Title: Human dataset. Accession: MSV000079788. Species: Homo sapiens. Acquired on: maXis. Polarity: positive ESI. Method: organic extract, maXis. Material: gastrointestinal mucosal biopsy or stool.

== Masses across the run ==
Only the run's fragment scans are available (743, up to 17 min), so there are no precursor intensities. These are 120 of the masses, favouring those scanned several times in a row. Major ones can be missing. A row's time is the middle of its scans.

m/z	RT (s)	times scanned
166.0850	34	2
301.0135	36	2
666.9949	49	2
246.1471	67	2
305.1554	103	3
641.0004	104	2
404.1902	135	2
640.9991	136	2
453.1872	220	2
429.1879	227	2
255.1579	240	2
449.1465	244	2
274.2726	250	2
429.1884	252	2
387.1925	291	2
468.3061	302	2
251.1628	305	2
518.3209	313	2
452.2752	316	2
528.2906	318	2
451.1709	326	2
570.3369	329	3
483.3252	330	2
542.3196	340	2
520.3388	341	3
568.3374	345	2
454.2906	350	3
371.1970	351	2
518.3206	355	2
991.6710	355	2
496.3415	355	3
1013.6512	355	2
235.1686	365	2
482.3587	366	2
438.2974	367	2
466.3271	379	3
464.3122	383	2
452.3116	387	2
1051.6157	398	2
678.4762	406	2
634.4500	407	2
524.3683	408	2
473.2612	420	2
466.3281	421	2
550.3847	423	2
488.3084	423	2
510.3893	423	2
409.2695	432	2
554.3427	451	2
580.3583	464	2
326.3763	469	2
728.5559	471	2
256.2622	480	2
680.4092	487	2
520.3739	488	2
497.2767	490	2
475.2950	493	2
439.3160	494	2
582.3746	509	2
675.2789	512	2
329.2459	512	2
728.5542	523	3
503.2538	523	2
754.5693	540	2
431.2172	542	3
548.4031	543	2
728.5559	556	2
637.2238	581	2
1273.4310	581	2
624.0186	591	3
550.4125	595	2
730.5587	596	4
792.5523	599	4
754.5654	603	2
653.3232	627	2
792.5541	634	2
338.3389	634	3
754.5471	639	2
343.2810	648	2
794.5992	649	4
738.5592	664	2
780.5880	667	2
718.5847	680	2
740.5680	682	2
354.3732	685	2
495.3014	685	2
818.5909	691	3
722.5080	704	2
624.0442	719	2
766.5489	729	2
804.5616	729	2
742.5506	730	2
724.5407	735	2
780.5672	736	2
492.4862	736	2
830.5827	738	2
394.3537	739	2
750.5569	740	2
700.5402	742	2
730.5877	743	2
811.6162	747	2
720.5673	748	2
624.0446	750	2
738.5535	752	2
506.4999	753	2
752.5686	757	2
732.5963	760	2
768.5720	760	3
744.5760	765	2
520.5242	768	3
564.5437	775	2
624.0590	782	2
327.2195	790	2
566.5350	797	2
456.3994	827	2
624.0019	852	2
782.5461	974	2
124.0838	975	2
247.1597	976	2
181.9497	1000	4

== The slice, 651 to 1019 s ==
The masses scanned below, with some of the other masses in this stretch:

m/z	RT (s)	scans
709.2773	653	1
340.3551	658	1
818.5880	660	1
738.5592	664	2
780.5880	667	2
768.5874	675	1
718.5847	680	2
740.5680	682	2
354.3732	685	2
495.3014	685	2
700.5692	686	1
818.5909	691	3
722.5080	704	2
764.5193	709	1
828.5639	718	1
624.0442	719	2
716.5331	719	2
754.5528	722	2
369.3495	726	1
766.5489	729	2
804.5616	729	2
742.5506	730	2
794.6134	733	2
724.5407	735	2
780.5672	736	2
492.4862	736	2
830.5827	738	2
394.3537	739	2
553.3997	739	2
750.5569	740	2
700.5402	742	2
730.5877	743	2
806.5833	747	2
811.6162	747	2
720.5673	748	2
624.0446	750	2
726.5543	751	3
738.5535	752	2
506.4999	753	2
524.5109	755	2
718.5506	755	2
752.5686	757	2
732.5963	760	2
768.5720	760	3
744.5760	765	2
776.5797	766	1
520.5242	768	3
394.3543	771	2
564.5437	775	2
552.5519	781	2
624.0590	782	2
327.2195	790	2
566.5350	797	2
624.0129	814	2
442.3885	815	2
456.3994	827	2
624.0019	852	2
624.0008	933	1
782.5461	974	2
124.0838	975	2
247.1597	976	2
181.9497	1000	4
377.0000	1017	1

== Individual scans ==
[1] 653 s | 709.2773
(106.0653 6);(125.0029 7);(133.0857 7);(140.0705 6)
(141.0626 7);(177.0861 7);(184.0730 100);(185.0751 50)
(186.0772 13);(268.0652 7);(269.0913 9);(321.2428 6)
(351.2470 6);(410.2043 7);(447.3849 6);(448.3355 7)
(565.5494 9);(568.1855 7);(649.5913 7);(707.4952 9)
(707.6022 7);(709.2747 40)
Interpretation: Fragments with one fitting formula: 140.0705 C7H10NO2+, 133.0857 C6H13O3+, 106.0653 C7H8N+. Formula: undetermined. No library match.

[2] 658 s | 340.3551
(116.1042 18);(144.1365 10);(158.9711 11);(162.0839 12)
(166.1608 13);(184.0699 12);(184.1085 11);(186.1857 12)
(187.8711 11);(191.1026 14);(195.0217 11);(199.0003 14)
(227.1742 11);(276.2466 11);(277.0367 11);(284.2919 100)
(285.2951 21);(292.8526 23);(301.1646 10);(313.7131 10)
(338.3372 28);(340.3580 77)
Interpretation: Ion formula probably C22H46NO+. Some main peaks are unassigned, so the spectrum may be mixed.

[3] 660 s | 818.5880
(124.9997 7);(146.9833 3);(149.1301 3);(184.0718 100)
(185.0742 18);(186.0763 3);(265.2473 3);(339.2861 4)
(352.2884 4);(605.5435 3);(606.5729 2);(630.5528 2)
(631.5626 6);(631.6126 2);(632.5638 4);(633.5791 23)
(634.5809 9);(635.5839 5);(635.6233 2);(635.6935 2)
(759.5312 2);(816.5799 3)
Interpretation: C44H85NO10P+; most likely C44H84NO10P as [M+H]+. No structure assigned. Likely class: Glycerophospholipids.
Peak formulas, by exact mass:
633.5791 = C41H77O4+
631.5626 = C41H75O4+
339.2861 = C21H39O3+
184.0718 = C5H15NO4P+
124.9997 = C2H6O4P+

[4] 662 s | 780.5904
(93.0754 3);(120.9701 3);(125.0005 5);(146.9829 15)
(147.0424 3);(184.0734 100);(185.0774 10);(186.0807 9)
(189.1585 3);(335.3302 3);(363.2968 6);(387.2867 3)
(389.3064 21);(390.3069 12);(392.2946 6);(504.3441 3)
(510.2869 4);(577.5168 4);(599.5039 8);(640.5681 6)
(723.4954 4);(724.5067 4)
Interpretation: Ion formula probably C45H83NO7P+. This scan alone may not settle the call.
Peak formulas, by exact mass:
577.5168 = C37H69O4+
392.2946 = C27H38NO+
389.3064 = C28H39N+•
184.0734 = C5H15NO4P+
146.9829 = C4H4O4P+

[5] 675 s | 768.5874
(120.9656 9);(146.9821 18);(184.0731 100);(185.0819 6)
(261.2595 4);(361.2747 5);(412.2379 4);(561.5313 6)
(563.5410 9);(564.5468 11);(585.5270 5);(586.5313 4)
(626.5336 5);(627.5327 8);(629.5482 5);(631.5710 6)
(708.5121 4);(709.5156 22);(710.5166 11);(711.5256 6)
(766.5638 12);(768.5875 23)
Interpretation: Losses from the precursor: C3H9N to 709.5156. Formula: undetermined. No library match. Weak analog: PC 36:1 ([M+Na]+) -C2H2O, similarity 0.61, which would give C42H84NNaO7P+.

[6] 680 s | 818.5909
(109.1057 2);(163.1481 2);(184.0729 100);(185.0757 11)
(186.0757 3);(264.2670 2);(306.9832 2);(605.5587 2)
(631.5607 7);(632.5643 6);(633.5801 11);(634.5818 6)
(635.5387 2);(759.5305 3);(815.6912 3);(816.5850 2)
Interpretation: C44H85NO10P+; most likely C44H84NO10P as [M+H]+. No structure assigned. This scan alone may not settle the call.
Peak formulas, by exact mass:
633.5801 = C41H77O4+
631.5607 = C41H75O4+
184.0729 = C5H15NO4P+

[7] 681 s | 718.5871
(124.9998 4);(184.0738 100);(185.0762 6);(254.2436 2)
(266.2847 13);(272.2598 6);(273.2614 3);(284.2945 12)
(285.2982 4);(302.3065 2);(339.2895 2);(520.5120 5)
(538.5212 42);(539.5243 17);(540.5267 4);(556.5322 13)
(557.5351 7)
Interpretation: Losses from the precursor: C6H10O5 to 556.5322, C6H12O6 to 538.5212. Formula: undetermined. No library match.

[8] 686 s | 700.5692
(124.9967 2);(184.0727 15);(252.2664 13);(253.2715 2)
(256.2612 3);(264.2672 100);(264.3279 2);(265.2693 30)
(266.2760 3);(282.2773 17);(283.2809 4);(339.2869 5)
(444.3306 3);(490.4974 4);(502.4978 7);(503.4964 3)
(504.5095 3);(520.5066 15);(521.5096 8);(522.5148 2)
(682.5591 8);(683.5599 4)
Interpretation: Lipid: HexCer 18:1;O2/16:0 (C40H77NO8, [M+H]+).
Peak formulas, by exact mass:
682.5591 = C40H76NO7+ loss of H2O
520.5066 = C34H66NO2+
502.4978 = C34H64NO+
490.4974 = C33H64NO+
339.2869 = C21H39O3+
282.2773 = C18H36NO+
264.2672 = C18H34N+
252.2664 = C17H34N+

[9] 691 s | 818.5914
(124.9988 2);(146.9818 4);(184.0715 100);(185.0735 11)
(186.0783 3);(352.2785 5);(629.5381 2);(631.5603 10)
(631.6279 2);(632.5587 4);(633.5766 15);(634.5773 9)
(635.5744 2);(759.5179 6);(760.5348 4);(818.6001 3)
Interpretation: Ion formula probably C44H85NO10P+. This scan alone may not settle the call.
Peak formulas, by exact mass:
633.5766 = C41H77O4+
631.5603 = C41H75O4+
184.0715 = C5H15NO4P+

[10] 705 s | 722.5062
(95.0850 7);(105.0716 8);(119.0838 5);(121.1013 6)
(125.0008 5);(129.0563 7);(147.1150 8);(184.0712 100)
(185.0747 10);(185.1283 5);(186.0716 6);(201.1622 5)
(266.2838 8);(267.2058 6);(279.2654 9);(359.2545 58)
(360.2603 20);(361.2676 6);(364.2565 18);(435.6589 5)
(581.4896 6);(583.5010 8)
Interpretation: The ion is C41H73NO7P+. Likely class: Glycerophospholipids.
Peak formulas, by exact mass:
581.4896 = C39H65O3+
359.2545 = C23H35O3+
279.2654 = C19H35O+
267.2058 = C13H32O3P+
266.2838 = C18H36N+
201.1622 = C15H21+
184.0712 = C5H15NO4P+
121.1013 = C9H13+
95.0850 = C7H11+

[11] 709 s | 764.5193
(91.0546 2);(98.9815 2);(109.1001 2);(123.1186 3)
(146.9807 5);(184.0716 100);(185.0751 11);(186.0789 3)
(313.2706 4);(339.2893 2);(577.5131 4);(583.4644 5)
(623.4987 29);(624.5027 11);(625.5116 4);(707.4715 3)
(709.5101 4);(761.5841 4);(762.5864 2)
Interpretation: The ion is C43H75NO8P+. Likely class: Glycerophospholipids.
Peak formulas, by exact mass:
184.0716 = C5H15NO4P+

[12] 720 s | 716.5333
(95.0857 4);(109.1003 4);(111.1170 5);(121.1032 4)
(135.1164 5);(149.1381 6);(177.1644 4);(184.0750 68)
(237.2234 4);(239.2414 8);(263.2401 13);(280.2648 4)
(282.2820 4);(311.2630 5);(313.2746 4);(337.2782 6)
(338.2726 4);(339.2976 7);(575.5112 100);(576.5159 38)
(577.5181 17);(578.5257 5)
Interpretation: Losses from the precursor: C2H8NO4P to 575.5112. Fragments with one fitting formula: 149.1381 C5H17N4O+. Formula: undetermined. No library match.

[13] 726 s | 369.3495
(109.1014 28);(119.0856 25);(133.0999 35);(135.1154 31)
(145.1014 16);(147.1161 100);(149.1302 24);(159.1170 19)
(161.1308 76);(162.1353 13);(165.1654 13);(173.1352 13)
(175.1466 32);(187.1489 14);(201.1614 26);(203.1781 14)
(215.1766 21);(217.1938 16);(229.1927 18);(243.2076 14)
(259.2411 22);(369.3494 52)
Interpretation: The ion is C27H45+.
Peak formulas, by exact mass:
369.3494 = C27H45+ (precursor)
259.2411 = C19H31+
229.1927 = C17H25+
217.1938 = C16H25+
203.1781 = C15H23+
175.1466 = C13H19+
161.1308 = C12H17+
147.1161 = C11H15+
135.1154 = C10H15+
133.0999 = C10H13+
119.0856 = C9H11+
109.1014 = C8H13+

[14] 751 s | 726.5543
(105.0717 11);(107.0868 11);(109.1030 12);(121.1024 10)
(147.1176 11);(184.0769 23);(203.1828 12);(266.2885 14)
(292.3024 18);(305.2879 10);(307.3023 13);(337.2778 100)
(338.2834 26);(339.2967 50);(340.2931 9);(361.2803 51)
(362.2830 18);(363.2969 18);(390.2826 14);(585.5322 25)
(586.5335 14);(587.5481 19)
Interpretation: Losses from the precursor: C2H8NO4P to 585.5322. Formula: undetermined. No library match.

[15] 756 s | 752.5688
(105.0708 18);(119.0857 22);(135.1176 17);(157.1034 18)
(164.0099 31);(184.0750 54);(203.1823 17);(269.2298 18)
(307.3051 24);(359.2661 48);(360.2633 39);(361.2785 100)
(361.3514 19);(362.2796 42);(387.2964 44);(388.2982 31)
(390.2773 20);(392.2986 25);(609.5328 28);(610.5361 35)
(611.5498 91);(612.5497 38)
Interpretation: Losses from the precursor: C2H8NO4P to 611.5498. Fragments with one fitting formula: 119.0857 C9H11+. Formula: undetermined. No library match.

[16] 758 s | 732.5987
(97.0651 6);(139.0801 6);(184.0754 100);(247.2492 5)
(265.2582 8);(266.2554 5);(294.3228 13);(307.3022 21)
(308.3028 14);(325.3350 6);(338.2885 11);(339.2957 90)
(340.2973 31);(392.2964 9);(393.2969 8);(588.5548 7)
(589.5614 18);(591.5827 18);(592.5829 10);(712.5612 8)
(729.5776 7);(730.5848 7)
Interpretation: Ion formula probably C40H83N3O6P+.
Peak formulas, by exact mass:
589.5614 = C38H73N2O2+
308.3028 = C19H38N3+
184.0754 = C12H10NO+
97.0651 = C6H9O+

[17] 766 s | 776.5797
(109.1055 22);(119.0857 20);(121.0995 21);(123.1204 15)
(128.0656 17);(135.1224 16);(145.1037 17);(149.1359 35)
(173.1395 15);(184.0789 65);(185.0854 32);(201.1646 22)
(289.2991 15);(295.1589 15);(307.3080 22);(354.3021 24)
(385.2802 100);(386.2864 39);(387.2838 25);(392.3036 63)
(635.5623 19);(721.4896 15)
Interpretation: Losses from the precursor: C2H8NO4P to 635.5623. Fragments with one fitting formula: 119.0857 C9H11+. Formula: undetermined. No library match.

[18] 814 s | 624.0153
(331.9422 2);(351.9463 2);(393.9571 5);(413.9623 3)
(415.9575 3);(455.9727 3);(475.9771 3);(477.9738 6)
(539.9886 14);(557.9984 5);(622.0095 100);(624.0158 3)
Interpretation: Likely inorganic or metal-containing ion.

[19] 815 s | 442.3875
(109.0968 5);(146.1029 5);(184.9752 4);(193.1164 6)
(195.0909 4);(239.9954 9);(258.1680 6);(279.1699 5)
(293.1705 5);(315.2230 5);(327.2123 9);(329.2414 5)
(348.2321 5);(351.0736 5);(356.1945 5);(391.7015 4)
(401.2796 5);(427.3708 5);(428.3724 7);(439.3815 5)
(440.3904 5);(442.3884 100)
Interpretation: Ion formula probably C26H52NO4+.

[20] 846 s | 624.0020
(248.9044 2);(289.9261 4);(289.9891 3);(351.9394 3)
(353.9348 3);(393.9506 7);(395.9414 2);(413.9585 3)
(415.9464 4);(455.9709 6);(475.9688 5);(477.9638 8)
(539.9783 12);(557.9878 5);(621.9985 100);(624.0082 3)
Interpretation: Likely inorganic or metal-containing ion.

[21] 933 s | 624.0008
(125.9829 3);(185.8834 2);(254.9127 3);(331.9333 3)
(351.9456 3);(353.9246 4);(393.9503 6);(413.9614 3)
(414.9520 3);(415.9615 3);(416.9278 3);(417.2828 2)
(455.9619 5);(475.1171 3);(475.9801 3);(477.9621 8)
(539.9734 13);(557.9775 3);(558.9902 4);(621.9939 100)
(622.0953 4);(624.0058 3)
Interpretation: Likely inorganic or metal-containing ion.

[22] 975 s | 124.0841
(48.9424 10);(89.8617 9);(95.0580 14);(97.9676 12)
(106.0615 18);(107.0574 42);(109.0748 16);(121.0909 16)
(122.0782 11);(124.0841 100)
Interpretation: Ion formula probably C4H11N3Na+. This scan alone may not settle the call.

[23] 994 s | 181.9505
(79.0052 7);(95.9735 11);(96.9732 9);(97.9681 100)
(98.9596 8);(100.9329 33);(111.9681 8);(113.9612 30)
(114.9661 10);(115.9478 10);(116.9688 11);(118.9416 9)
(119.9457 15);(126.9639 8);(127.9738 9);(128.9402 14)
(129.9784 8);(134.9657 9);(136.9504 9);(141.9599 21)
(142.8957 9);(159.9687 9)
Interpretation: Likely inorganic or metal-containing ion.

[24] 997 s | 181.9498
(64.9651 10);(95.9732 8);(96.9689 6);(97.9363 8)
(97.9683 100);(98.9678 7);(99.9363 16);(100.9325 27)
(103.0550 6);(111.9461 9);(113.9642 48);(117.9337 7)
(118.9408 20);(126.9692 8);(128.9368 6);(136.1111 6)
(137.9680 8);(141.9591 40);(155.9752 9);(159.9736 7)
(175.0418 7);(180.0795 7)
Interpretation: Likely inorganic or metal-containing ion.

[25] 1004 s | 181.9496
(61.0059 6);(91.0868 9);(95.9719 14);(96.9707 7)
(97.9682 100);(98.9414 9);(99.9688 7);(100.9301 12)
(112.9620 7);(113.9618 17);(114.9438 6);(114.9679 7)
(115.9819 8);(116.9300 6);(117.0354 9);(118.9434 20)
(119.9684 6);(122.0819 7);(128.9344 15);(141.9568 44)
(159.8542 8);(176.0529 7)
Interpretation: Likely inorganic or metal-containing ion.

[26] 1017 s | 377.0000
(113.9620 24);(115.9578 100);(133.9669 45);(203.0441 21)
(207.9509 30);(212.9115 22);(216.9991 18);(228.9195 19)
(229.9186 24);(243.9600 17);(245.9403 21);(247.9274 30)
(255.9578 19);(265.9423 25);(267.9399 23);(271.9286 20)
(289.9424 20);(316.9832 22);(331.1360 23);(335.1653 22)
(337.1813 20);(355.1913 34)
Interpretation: Likely inorganic or metal-containing ion.

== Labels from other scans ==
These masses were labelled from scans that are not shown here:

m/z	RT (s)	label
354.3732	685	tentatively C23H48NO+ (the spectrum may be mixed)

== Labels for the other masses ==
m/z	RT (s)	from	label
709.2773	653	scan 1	unassigned
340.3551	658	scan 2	tentatively C22H46NO+ (the spectrum may be mixed)
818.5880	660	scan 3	probably C44H84NO10P [M+H]+
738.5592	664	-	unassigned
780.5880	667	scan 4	tentatively C45H83NO7P+
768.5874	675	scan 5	unassigned
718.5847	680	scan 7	unassigned
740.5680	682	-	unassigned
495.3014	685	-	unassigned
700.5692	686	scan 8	HexCer 18:1;O2/16:0, C40H77NO8 [M+H]+
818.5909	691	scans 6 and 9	probably C44H84NO10P [M+H]+
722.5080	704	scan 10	C41H73NO7P+
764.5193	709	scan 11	C43H75NO8P+
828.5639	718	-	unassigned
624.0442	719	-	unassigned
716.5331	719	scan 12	unassigned
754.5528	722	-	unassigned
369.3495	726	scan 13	C27H45+
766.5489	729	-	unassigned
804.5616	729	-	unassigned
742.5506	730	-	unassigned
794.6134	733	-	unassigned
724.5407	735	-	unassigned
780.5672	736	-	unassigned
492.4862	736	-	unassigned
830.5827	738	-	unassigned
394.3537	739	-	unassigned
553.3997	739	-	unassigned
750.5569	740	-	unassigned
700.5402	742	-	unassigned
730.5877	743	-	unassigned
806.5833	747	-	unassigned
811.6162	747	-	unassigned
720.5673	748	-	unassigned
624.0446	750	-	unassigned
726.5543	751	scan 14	unassigned
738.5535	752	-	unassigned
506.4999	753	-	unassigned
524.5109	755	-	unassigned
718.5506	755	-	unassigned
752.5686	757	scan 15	unassigned
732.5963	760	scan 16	tentatively C40H83N3O6P+
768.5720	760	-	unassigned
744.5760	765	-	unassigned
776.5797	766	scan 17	unassigned
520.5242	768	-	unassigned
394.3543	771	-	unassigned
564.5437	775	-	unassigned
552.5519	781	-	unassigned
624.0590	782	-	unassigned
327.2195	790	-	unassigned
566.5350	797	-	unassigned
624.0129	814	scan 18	probably an inorganic or metal-containing ion
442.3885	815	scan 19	tentatively C26H52NO4+
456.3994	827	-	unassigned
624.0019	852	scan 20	probably an inorganic or metal-containing ion
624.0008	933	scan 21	probably an inorganic or metal-containing ion
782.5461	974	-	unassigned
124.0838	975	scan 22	tentatively C4H11N3Na+
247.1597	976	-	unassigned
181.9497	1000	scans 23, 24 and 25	probably an inorganic or metal-containing ion
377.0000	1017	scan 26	probably an inorganic or metal-containing ion